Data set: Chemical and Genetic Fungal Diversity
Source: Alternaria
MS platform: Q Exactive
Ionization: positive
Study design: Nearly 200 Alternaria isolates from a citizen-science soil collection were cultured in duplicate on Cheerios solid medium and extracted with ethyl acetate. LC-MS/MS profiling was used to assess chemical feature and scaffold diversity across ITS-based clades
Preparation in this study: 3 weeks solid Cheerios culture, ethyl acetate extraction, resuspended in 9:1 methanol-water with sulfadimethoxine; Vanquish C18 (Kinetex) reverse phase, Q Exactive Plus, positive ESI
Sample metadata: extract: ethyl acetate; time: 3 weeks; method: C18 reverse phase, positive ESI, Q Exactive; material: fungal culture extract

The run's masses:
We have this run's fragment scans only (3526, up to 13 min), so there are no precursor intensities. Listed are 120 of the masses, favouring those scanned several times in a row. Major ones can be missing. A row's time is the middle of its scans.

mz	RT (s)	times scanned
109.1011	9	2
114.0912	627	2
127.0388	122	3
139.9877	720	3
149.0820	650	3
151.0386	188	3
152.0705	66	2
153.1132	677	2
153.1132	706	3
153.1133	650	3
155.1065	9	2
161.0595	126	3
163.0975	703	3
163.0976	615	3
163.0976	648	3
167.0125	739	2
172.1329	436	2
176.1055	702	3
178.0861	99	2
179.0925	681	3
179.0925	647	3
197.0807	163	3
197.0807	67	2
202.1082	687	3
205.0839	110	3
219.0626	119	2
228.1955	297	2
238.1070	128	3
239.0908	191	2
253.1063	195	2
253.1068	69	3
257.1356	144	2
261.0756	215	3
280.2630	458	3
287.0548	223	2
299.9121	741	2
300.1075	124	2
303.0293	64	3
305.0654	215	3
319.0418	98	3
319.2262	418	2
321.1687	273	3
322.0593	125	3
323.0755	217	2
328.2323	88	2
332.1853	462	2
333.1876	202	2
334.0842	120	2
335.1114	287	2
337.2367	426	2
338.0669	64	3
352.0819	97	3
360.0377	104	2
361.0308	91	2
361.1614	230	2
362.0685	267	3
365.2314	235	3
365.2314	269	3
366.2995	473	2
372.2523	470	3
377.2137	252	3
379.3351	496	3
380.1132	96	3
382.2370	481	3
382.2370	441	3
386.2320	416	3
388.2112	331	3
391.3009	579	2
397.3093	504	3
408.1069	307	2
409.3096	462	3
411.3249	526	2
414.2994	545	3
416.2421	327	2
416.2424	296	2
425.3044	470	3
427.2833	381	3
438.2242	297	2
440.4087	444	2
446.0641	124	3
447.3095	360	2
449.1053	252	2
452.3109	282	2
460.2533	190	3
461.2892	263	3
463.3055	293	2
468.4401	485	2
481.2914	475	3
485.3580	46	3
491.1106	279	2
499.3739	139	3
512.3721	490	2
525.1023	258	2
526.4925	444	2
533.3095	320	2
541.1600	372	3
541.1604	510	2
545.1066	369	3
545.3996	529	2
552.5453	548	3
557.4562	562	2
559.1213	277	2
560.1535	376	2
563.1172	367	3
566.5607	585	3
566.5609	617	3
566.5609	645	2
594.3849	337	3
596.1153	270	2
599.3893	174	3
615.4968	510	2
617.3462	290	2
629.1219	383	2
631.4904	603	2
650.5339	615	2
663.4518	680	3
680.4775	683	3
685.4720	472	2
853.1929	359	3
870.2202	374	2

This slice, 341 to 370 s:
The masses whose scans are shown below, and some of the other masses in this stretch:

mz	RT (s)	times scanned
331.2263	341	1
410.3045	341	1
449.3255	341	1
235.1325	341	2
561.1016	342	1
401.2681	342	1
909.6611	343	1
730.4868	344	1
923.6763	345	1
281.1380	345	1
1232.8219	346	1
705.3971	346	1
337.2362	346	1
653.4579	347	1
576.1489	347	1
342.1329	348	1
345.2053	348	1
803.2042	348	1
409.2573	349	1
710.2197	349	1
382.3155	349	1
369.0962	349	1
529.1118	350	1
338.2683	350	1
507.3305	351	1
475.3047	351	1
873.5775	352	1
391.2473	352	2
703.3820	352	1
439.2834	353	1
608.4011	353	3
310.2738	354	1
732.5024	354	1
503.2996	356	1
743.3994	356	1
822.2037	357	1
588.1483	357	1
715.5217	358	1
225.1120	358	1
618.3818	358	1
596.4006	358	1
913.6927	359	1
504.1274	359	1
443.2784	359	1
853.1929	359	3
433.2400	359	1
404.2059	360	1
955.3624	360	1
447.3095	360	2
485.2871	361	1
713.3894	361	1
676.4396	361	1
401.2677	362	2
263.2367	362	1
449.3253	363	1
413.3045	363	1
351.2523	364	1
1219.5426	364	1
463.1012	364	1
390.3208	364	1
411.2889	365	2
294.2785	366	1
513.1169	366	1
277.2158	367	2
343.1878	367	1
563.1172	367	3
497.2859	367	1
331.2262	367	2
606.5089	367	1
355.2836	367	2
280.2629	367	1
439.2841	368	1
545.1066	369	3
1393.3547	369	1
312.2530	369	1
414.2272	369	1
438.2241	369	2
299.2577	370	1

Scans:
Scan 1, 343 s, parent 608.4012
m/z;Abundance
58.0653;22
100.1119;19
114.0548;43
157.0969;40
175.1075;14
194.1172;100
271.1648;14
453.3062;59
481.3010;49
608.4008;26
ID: The ion is C31H54N5O7+. (p = 1.00). Class: Peptidomimetics.
Peaks: 608.4008 precursor | 481.3010 C24H41N4O6+ (C7H13NO lost) | 453.3062 C23H41N4O5+ (C8H13NO2 lost) | 271.1648 C13H23N2O4+ | 194.1172 C11H16NO2+ | 175.1075 C7H15N2O3+ | 157.0969 C7H13N2O2+ | 114.0548 C5H8NO2+ | 100.1119 C6H14N+ | 58.0653 C3H8N+

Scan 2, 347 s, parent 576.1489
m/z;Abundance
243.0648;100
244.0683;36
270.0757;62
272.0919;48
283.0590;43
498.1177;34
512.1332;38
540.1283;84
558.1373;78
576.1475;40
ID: Ion C30H26NO11+, likely [M+H]+ of C30H25NO11; structure open. (p = 0.87).
Peaks: 576.1475 precursor | 558.1373 C30H24NO10+ (H2O lost) | 540.1283 C30H22NO9+ (2 H2O lost) | 512.1332 C29H22NO8+ (CH2O2 + H2O lost) | 498.1177 C28H20NO8+ (C2H6O3 lost) | 283.0590 C16H11O5+ | 272.0919 C15H14NO4+ | 270.0757 C15H12NO4+ | 243.0648 C14H11O4+

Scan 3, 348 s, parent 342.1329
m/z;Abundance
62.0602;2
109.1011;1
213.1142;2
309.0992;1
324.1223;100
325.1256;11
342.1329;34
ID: Ion C19H20NO5+, likely [M+H]+ of C19H19NO5; structure open. (p = 0.91).
Peaks: 342.1329 precursor | 324.1223 C19H18NO4+ (H2O lost)

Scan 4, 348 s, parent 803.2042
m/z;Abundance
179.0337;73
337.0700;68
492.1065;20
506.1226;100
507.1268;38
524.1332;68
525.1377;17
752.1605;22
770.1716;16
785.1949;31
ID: Precursor loses H2O to 785.1949. No formula scored well. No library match.

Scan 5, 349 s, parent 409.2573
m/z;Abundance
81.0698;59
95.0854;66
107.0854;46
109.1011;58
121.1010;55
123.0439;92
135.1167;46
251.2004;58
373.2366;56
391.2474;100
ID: The ion is C23H37O6+. (p = 0.94).
Peaks: 391.2474 C23H35O5+ (H2O lost) | 373.2366 C23H33O4+ (2 H2O lost) | 251.2004 C16H27O2+ (C7H10O4 lost) | 135.1167 C10H15+ | 123.0439 C7H7O2+ | 121.1010 C9H13+ | 109.1011 C8H13+ | 107.0854 C8H11+ | 95.0854 C7H11+ | 81.0698 C6H9+

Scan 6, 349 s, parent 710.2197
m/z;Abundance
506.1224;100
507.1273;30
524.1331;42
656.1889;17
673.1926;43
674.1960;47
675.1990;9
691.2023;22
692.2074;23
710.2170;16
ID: Precursor loses 3 H2O to 656.1889. Formula candidates: C31H37FN3O15+ 0.64. Top candidate: [M+H]+ of C31H36FN3O15. If C31H37FN3O15+: fragments: 692.2074 C31H35FN3O14+, 674.1960 C31H33FN3O13+, 656.1889 C31H31FN3O12+. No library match.

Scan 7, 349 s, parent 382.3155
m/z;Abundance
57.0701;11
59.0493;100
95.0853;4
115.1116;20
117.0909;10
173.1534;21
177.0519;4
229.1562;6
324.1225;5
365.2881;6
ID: Ion C19H44NO6+, likely [M+NH4]+ of C19H40O6; structure open. (p = 0.95). Class: Organooxygen compounds.
Peaks: 365.2881 C19H41O6+ (NH3 lost) | 173.1534 C10H21O2+ | 117.0909 C6H13O2+ | 115.1116 C7H15O+ | 59.0493 C3H7O+ | 57.0701 C4H9+
Ranked candidates for C19H40O6 [M+NH4]+: 5,8,11,14-tetramethyl-4,7,10,13,16-pentaoxaicosan-2-ol, CCCCOCC(C)OCC(C)OCC(C)OCC(C)OCC(C)O, p=0.21 | CCCCOC(C)COC(C)COC(C)COC(C)COC(C)CO, p=0.10 | CC(C)COC(C)COC(C)COC(C)COC(C)COC(C)CO, p=0.06 | none of these, p=0.63

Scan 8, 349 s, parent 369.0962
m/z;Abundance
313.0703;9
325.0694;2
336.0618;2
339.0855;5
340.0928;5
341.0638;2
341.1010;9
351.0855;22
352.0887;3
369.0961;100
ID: The ion is C20H17O7+. (p = 1.00). Class: Anthracenes.
Peaks: 369.0961 precursor | 351.0855 C20H15O6+ (H2O lost) | 341.1010 C19H17O6+ (CO lost) | 340.0928 C19H16O6+• | 339.0855 C19H15O6+ (CH2O lost) | 325.0694 C18H13O6+ (C2H4O lost) | 313.0703 C17H13O6+ (C3H4O lost)

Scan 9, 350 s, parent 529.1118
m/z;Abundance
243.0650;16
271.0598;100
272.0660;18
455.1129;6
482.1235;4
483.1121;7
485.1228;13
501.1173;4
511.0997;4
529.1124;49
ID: Ion C29H21O10+, likely [M+H]+ of C29H20O10; structure open. (p = 0.98).
Peaks: 529.1124 precursor | 501.1173 C28H21O9+ (CO lost) | 485.1228 C28H21O8+ (CO2 lost) | 455.1129 C27H19O7+ (C2H2O3 lost) | 271.0598 C15H11O5+ | 243.0650 C14H11O4+

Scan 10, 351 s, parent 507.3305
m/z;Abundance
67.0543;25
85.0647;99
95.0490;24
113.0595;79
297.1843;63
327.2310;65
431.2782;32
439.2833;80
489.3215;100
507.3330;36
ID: The ion is C29H47O7+. (p = 0.94).
Peaks: 507.3330 precursor | 489.3215 C29H45O6+ (H2O lost) | 439.2833 C28H39O4+ | 431.2782 C26H39O5+ (C3H8O2 lost) | 327.2310 C22H31O2+ (C7H16O5 lost) | 113.0595 C6H9O2+ | 95.0490 C6H7O+ | 85.0647 C5H9O+ | 67.0543 C5H7+

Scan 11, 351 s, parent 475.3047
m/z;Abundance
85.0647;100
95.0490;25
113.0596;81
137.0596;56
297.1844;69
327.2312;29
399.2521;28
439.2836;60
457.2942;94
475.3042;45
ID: The ion is C28H43O6+. (p = 0.99).
Peaks: 475.3042 precursor | 457.2942 C28H41O5+ (H2O lost) | 439.2836 C28H39O4+ (2 H2O lost) | 399.2521 C25H35O4+ (C3H8O2 lost) | 327.2312 C22H31O2+ (C6H12O4 lost) | 297.1844 C20H25O2+ (C8H18O4 lost) | 137.0596 C8H9O2+ | 113.0596 C6H9O2+ | 95.0490 C6H7O+ | 85.0647 C5H9O+

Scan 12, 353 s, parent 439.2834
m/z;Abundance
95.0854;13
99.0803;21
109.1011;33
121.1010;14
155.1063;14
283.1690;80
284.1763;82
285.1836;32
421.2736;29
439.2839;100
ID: The ion is C28H39O4+. (p = 0.99).
Peaks: 439.2839 precursor | 421.2736 C28H37O3+ (H2O lost) | 285.1836 C19H25O2+ (C9H14O2 lost) | 284.1763 C19H24O2+• | 283.1690 C19H23O2+ (C9H16O2 lost) | 155.1063 C9H15O2+ | 121.1010 C9H13+ | 109.1011 C8H13+ | 99.0803 C6H11O+ | 95.0854 C7H11+

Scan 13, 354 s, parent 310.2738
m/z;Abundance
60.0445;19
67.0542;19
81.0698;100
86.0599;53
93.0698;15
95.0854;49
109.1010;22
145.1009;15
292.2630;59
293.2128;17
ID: The ion is C19H36NO2+. (p = 1.00).
Peaks: 292.2630 C19H34NO+ (H2O lost) | 145.1009 C11H13+ | 109.1010 C8H13+ | 95.0854 C7H11+ | 93.0698 C7H9+ | 86.0599 C4H8NO+ | 81.0698 C6H9+ | 67.0542 C5H7+ | 60.0445 C2H6NO+

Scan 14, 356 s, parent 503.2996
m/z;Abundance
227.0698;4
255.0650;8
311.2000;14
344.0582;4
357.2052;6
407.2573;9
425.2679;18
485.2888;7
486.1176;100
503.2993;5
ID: Ion C29H43O7+, likely [M+H]+ of C29H42O7; structure open. Much of the strong signal is not assigned to this ion.

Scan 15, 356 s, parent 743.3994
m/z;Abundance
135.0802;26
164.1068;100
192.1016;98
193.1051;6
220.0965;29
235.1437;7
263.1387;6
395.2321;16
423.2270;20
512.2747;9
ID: Ion formula probably C42H55N4O8+. (p = 0.78).
Peaks: 512.2747 C28H38N3O6+ | 423.2270 C25H31N2O4+ | 395.2321 C24H31N2O3+ | 263.1387 C14H19N2O3+ | 235.1437 C13H19N2O2+ | 220.0965 C12H14NO3+ | 192.1016 C11H14NO2+ | 164.1068 C10H14NO+ | 135.0802 C9H11O+

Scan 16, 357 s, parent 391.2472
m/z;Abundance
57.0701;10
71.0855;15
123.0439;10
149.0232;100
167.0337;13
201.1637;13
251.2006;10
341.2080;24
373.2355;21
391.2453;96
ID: The ion is C23H35O5+. (p = 0.96).
Peaks: 391.2453 precursor | 251.2006 C16H27O2+ (C7H8O3 lost) | 201.1637 C15H21+ (C8H14O5 lost) | 167.0337 C8H7O4+ | 149.0232 C8H5O3+ | 123.0439 C7H7O2+ | 71.0855 C5H11+ | 57.0701 C4H9+

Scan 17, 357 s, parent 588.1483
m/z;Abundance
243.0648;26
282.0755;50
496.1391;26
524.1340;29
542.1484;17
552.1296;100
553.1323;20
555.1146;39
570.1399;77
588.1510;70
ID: Ion C31H26NO11+, likely [M+H]+ of C31H25NO11; structure open. (p = 0.95).
Peaks: 588.1510 precursor | 570.1399 C31H24NO10+ (H2O lost) | 555.1146 C30H21NO10+• | 552.1296 C31H22NO9+ (2 H2O lost) | 524.1340 C30H22NO8+ (CH2O2 + H2O lost) | 496.1391 C29H22NO7+ (C2H4O4 lost) | 282.0755 C16H12NO4+ | 243.0648 C14H11O4+

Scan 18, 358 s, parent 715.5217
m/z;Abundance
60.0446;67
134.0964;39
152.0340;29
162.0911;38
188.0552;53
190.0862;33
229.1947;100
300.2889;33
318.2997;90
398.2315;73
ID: Low-mass fragments fit 134.0964 C9H12N+, 60.0446 C2H6NO+. No formula scored well. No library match.

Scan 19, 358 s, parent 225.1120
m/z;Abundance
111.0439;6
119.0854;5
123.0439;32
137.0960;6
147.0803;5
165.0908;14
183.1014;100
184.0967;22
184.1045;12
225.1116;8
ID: Ion C12H17O4+, likely [M+H]+ of C12H16O4; structure open. (p = 0.95).
Peaks: 225.1116 precursor | 183.1014 C10H15O3+ (C2H2O lost) | 165.0908 C10H13O2+ (C2H4O2 lost) | 147.0803 C10H11O+ (C2H6O3 lost) | 137.0960 C9H13O+ (C3H4O3 lost) | 123.0439 C7H7O2+ (C5H10O2 lost) | 119.0854 C9H11+ (C3H6O4 lost) | 111.0439 C6H7O2+ (C6H10O2 lost)

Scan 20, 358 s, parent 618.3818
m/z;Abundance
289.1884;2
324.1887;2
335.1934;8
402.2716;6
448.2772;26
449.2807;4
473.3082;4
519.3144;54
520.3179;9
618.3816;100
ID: Ion C30H53N5NaO7+, likely [M+Na]+ of C30H53N5O7; structure open. (p = 0.79). Class: Peptidomimetics.
Peaks: 618.3816 precursor | 519.3144 C25H44N4NaO6+ (C5H9NO lost) | 473.3082 C24H42N4NaO4+ (C6H11NO3 lost) | 335.1934 C16H28N2NaO4+ | 324.1887 C14H27N3NaO4+ | 289.1884 C15H26N2NaO2+
Ranked candidates for C30H53N5O7 [M+Na]+: Isariin B, CCCCCCC1CC(=O)NCC(=O)NC(C(C)C)C(=O)NC(CC(C)C)C(=O)NC(C)C(=O)NC(C(C)C)C(=O)O1, p=0.18 | CCCCC(C)C1CC(=O)NCC(=O)NC(C(C)C)C(=O)NC(CC(C)C)C(=O)NC(C)C(=O)NC(C(C)C)C(=O)O1, p=0.10 | none of these, p=0.72

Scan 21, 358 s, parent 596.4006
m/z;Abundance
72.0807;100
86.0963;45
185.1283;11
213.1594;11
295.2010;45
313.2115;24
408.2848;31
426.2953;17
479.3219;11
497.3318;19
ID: Comes out with scan 20, and the two masses fit one molecule, C30H53N5O7, as [M+Na]+ there and [M+H]+ here. Tentatively Isariin B, CCCCCCC1CC(=O)NCC(=O)NC(C(C)C)C(=O)NC(CC(C)C)C(=O)NC(C)C(=O)NC(C(C)C)C(=O)O1 or a related isomer (C30H53N5O7, [M+H]+). (p = 0.51). Class: Peptidomimetics.
Peaks: 497.3318 C25H45N4O6+ (C5H9NO lost) | 479.3219 C25H43N4O5+ (C5H11NO2 lost) | 426.2953 C22H40N3O5+ (C8H14N2O2 lost) | 408.2848 C22H38N3O4+ (C8H16N2O3 lost) | 313.2115 C16H29N2O4+ | 295.2010 C16H27N2O3+ | 213.1594 C11H21N2O2+ | 185.1283 C9H17N2O2+ | 86.0963 C5H12N+ | 72.0807 C4H10N+
Ranked candidates for C30H53N5O7 [M+H]+: Isariin B, CCCCCCC1CC(=O)NCC(=O)NC(C(C)C)C(=O)NC(CC(C)C)C(=O)NC(C)C(=O)NC(C(C)C)C(=O)O1, p=0.29 | CCCCC(C)C1CC(=O)NCC(=O)NC(C(C)C)C(=O)NC(CC(C)C)C(=O)NC(C)C(=O)NC(C(C)C)C(=O)O1, p=0.19 | none of these, p=0.52

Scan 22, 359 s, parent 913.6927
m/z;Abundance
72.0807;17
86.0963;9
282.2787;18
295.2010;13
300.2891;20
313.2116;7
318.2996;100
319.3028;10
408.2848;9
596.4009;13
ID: Low-mass fragments fit 86.0963 C5H12N+, 72.0807 C4H10N+. No formula scored well. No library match.

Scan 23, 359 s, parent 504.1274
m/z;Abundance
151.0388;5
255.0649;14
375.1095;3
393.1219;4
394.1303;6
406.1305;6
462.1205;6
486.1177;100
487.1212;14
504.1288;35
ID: Ion formula probably C27H22NO9+. (p = 0.51).
Peaks: 504.1288 precursor | 486.1177 C27H20NO8+ (H2O lost) | 255.0649 C15H11O4+ | 151.0388 C8H7O3+

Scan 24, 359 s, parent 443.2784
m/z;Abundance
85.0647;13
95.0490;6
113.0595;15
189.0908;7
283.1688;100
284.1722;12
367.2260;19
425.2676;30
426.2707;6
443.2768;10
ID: The ion is C27H39O5+. (p = 1.00).
Peaks: 443.2768 precursor | 425.2676 C27H37O4+ (H2O lost) | 367.2260 C24H31O3+ (C3H8O2 lost) | 283.1688 C19H23O2+ (C8H16O3 lost) | 189.0908 C12H13O2+ | 113.0595 C6H9O2+ | 95.0490 C6H7O+ | 85.0647 C5H9O+

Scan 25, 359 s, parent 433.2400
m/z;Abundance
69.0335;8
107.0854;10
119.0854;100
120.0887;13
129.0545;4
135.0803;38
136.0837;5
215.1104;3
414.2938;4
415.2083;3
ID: Ion formula probably C24H34NO6+. What was isolated is the M+1 isotope of that ion. (p = 0.84)

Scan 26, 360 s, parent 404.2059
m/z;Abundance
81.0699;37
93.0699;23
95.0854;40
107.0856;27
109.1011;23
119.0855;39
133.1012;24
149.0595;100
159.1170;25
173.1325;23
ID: The ion is C22H30NO6+. (p = 0.99).
Peaks: 173.1325 C13H17+ | 159.1170 C12H15+ | 149.0595 C9H9O2+ | 133.1012 C10H13+ | 119.0855 C9H11+ | 109.1011 C8H13+ | 107.0856 C8H11+ | 95.0854 C7H11+ | 93.0699 C7H9+ | 81.0699 C6H9+

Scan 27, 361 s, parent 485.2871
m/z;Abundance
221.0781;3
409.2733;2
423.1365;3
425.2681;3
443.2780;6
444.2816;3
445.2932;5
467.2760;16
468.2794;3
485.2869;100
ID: Ion C27H42NaO6+, likely [M+Na]+ of C27H42O6; structure open. (p = 0.94). Class: Steroids and steroid derivatives.
Peaks: 485.2869 precursor | 467.2760 C27H40NaO5+ (H2O lost) | 443.2780 C27H39O5+ | 425.2681 C27H37O4+ | 409.2733 C27H37O3+ | 221.0781 C10H14NaO4+

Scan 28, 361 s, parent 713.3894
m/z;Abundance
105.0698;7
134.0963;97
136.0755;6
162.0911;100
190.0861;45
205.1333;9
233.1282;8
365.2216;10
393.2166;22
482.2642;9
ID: Ion formula probably C41H53N4O7+. (p = 0.56).
Peaks: 482.2642 C27H36N3O5+ | 393.2166 C24H29N2O3+ | 365.2216 C23H29N2O2+ | 233.1282 C13H17N2O2+ | 205.1333 C12H17N2O+ | 190.0861 C11H12NO2+ | 162.0911 C10H12NO+ | 136.0755 C8H10NO+ | 134.0963 C9H12N+ | 105.0698 C8H9+

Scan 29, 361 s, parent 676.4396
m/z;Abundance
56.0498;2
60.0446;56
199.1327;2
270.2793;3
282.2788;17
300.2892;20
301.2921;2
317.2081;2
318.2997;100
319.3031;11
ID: Low-mass fragments fit 60.0446 C2H6NO+. Formula candidates: C38H62NO9+ 0.39. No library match.

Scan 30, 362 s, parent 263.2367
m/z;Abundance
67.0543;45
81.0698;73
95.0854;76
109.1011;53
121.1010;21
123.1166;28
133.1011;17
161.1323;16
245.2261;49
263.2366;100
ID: The ion is C18H31O+. (p = 1.00).
Peaks: 263.2366 precursor | 245.2261 C18H29+ (H2O lost) | 161.1323 C12H17+ (C6H14O lost) | 133.1011 C10H13+ (C8H18O lost) | 123.1166 C9H15+ (C9H16O lost) | 121.1010 C9H13+ (C9H18O lost) | 109.1011 C8H13+ (C10H18O lost) | 95.0854 C7H11+ (C11H20O lost) | 81.0698 C6H9+ (C12H22O lost) | 67.0543 C5H7+ (C13H24O lost)

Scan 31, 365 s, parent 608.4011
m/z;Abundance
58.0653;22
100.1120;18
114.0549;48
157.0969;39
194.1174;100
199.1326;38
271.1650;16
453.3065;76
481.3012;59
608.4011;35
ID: Ion C31H54N5O7+, likely [M+H]+ of C31H53N5O7; structure open. (p = 1.00). Class: Peptidomimetics.
Peaks: 608.4011 precursor | 481.3012 C24H41N4O6+ (C7H13NO lost) | 453.3065 C23H41N4O5+ (C8H13NO2 lost) | 271.1650 C13H23N2O4+ | 199.1326 C11H19O3+ | 194.1174 C11H16NO2+ | 157.0969 C7H13N2O2+ | 114.0549 C5H8NO2+ | 100.1120 C6H14N+ | 58.0653 C3H8N+
Ranked candidates for C31H53N5O7 [M+H]+: CCC(C)C1NC(=O)C2CCCN2C(=O)C(C(C)CC)OC(=O)CCNC(=O)C(C)N(C)C(=O)C(C(C)CC)N(C)C1=O, p=0.07 | CCC(C)C1N=C(O)C2CCCN2C(=O)C(CC(C)C)OC(=O)CCN=C(O)C(C)N(C)C(=O)C(C(C)CC)N(C)C1=O, p=0.06 | none of these, p=0.87

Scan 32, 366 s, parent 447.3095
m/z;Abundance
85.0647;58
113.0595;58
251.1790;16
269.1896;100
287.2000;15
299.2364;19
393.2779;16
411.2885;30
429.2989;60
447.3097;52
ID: The ion is C27H43O5+. (p = 1.00). Class: Steroids and steroid derivatives.
Peaks: 447.3097 precursor | 429.2989 C27H41O4+ (H2O lost) | 411.2885 C27H39O3+ (2 H2O lost) | 393.2779 C27H37O2+ (3 H2O lost) | 299.2364 C21H31O+ (C6H12O4 lost) | 287.2000 C19H27O2+ (C8H16O3 lost) | 269.1896 C19H25O+ (C8H18O4 lost) | 113.0595 C6H9O2+ | 85.0647 C5H9O+

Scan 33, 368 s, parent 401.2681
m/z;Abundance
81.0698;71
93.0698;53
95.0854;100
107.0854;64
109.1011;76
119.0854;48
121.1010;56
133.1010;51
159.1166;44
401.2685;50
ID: The ion is C25H37O4+. (p = 1.00).
Peaks: 401.2685 precursor | 159.1166 C12H15+ | 133.1010 C10H13+ | 121.1010 C9H13+ | 119.0854 C9H11+ | 109.1011 C8H13+ | 107.0854 C8H11+ | 95.0854 C7H11+ | 93.0698 C7H9+ | 81.0698 C6H9+

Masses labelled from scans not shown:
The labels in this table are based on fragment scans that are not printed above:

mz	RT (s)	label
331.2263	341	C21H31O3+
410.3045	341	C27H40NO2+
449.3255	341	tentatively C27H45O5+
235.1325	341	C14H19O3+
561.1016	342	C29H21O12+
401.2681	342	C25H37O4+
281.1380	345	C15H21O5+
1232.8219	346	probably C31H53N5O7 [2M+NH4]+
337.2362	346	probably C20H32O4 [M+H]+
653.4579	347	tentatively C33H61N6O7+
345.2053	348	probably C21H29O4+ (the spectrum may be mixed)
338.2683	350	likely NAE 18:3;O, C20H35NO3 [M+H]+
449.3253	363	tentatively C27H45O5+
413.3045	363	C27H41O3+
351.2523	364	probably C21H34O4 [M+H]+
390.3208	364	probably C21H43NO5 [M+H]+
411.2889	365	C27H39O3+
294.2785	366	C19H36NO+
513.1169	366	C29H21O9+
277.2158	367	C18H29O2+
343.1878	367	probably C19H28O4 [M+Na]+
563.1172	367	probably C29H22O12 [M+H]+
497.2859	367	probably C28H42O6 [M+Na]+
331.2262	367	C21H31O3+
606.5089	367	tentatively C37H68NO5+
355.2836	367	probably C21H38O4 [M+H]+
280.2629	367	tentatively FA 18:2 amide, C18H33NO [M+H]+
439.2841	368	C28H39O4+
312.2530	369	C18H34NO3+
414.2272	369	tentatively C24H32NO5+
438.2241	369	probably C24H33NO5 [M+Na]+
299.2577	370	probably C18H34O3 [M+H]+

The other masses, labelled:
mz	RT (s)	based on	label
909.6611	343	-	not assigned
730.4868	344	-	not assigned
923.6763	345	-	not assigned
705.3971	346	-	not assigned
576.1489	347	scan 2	probably C30H25NO11 [M+H]+
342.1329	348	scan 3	probably C19H19NO5 [M+H]+
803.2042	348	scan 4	not assigned
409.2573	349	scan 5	C23H37O6+
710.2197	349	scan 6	not assigned
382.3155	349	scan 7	probably C19H40O6 [M+NH4]+
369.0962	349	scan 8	C20H17O7+
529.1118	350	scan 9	probably C29H20O10 [M+H]+
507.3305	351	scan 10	C29H47O7+
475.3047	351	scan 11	C28H43O6+
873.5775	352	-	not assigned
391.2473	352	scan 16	C23H35O5+
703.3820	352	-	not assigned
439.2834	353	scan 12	C28H39O4+
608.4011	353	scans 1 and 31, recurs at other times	probably C31H53N5O7 [M+H]+ (perhaps background, or a peak's tail)
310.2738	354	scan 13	C19H36NO2+
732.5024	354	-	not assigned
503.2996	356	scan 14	probably C29H42O7 [M+H]+ (the spectrum may be mixed)
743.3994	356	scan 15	tentatively C42H55N4O8+
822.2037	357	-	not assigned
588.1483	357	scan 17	probably C31H25NO11 [M+H]+
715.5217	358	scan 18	not assigned
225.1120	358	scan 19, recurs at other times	probably C12H16O4 [M+H]+ (perhaps background, or a peak's tail)
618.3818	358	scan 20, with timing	probably [M+Na]+ of the molecule that gives 596.4006 (tentatively Isariin B or an isomer)
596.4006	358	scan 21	tentatively Isariin B or an isomer, C30H53N5O7 [M+H]+
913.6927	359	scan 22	not assigned
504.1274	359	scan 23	tentatively C27H22NO9+
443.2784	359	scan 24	C27H39O5+
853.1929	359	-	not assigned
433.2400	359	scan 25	perhaps an isotope peak of C24H34NO6+
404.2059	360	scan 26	C22H30NO6+
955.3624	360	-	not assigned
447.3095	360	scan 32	C27H43O5+
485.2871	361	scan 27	probably C27H42O6 [M+Na]+
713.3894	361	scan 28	tentatively C41H53N4O7+
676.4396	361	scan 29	not assigned
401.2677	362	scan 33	C25H37O4+
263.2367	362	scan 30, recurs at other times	C18H31O+ (perhaps background, or a peak's tail)
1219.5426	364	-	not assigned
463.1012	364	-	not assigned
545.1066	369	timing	probably [M+H-H2O]+ of the molecule that gives 563.1172 (C29H22O12)
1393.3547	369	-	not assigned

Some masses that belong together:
- At 358 s, 2 masses probably come from one molecule, tentatively Isariin B or an isomer (C30H53N5O7): 596.4006 [M+H]+ and 618.3818 [M+Na]+.
- At 367 s, 2 masses probably come from one molecule, C29H22O12: 563.1172 [M+H]+ and 545.1066 [M+H-H2O]+.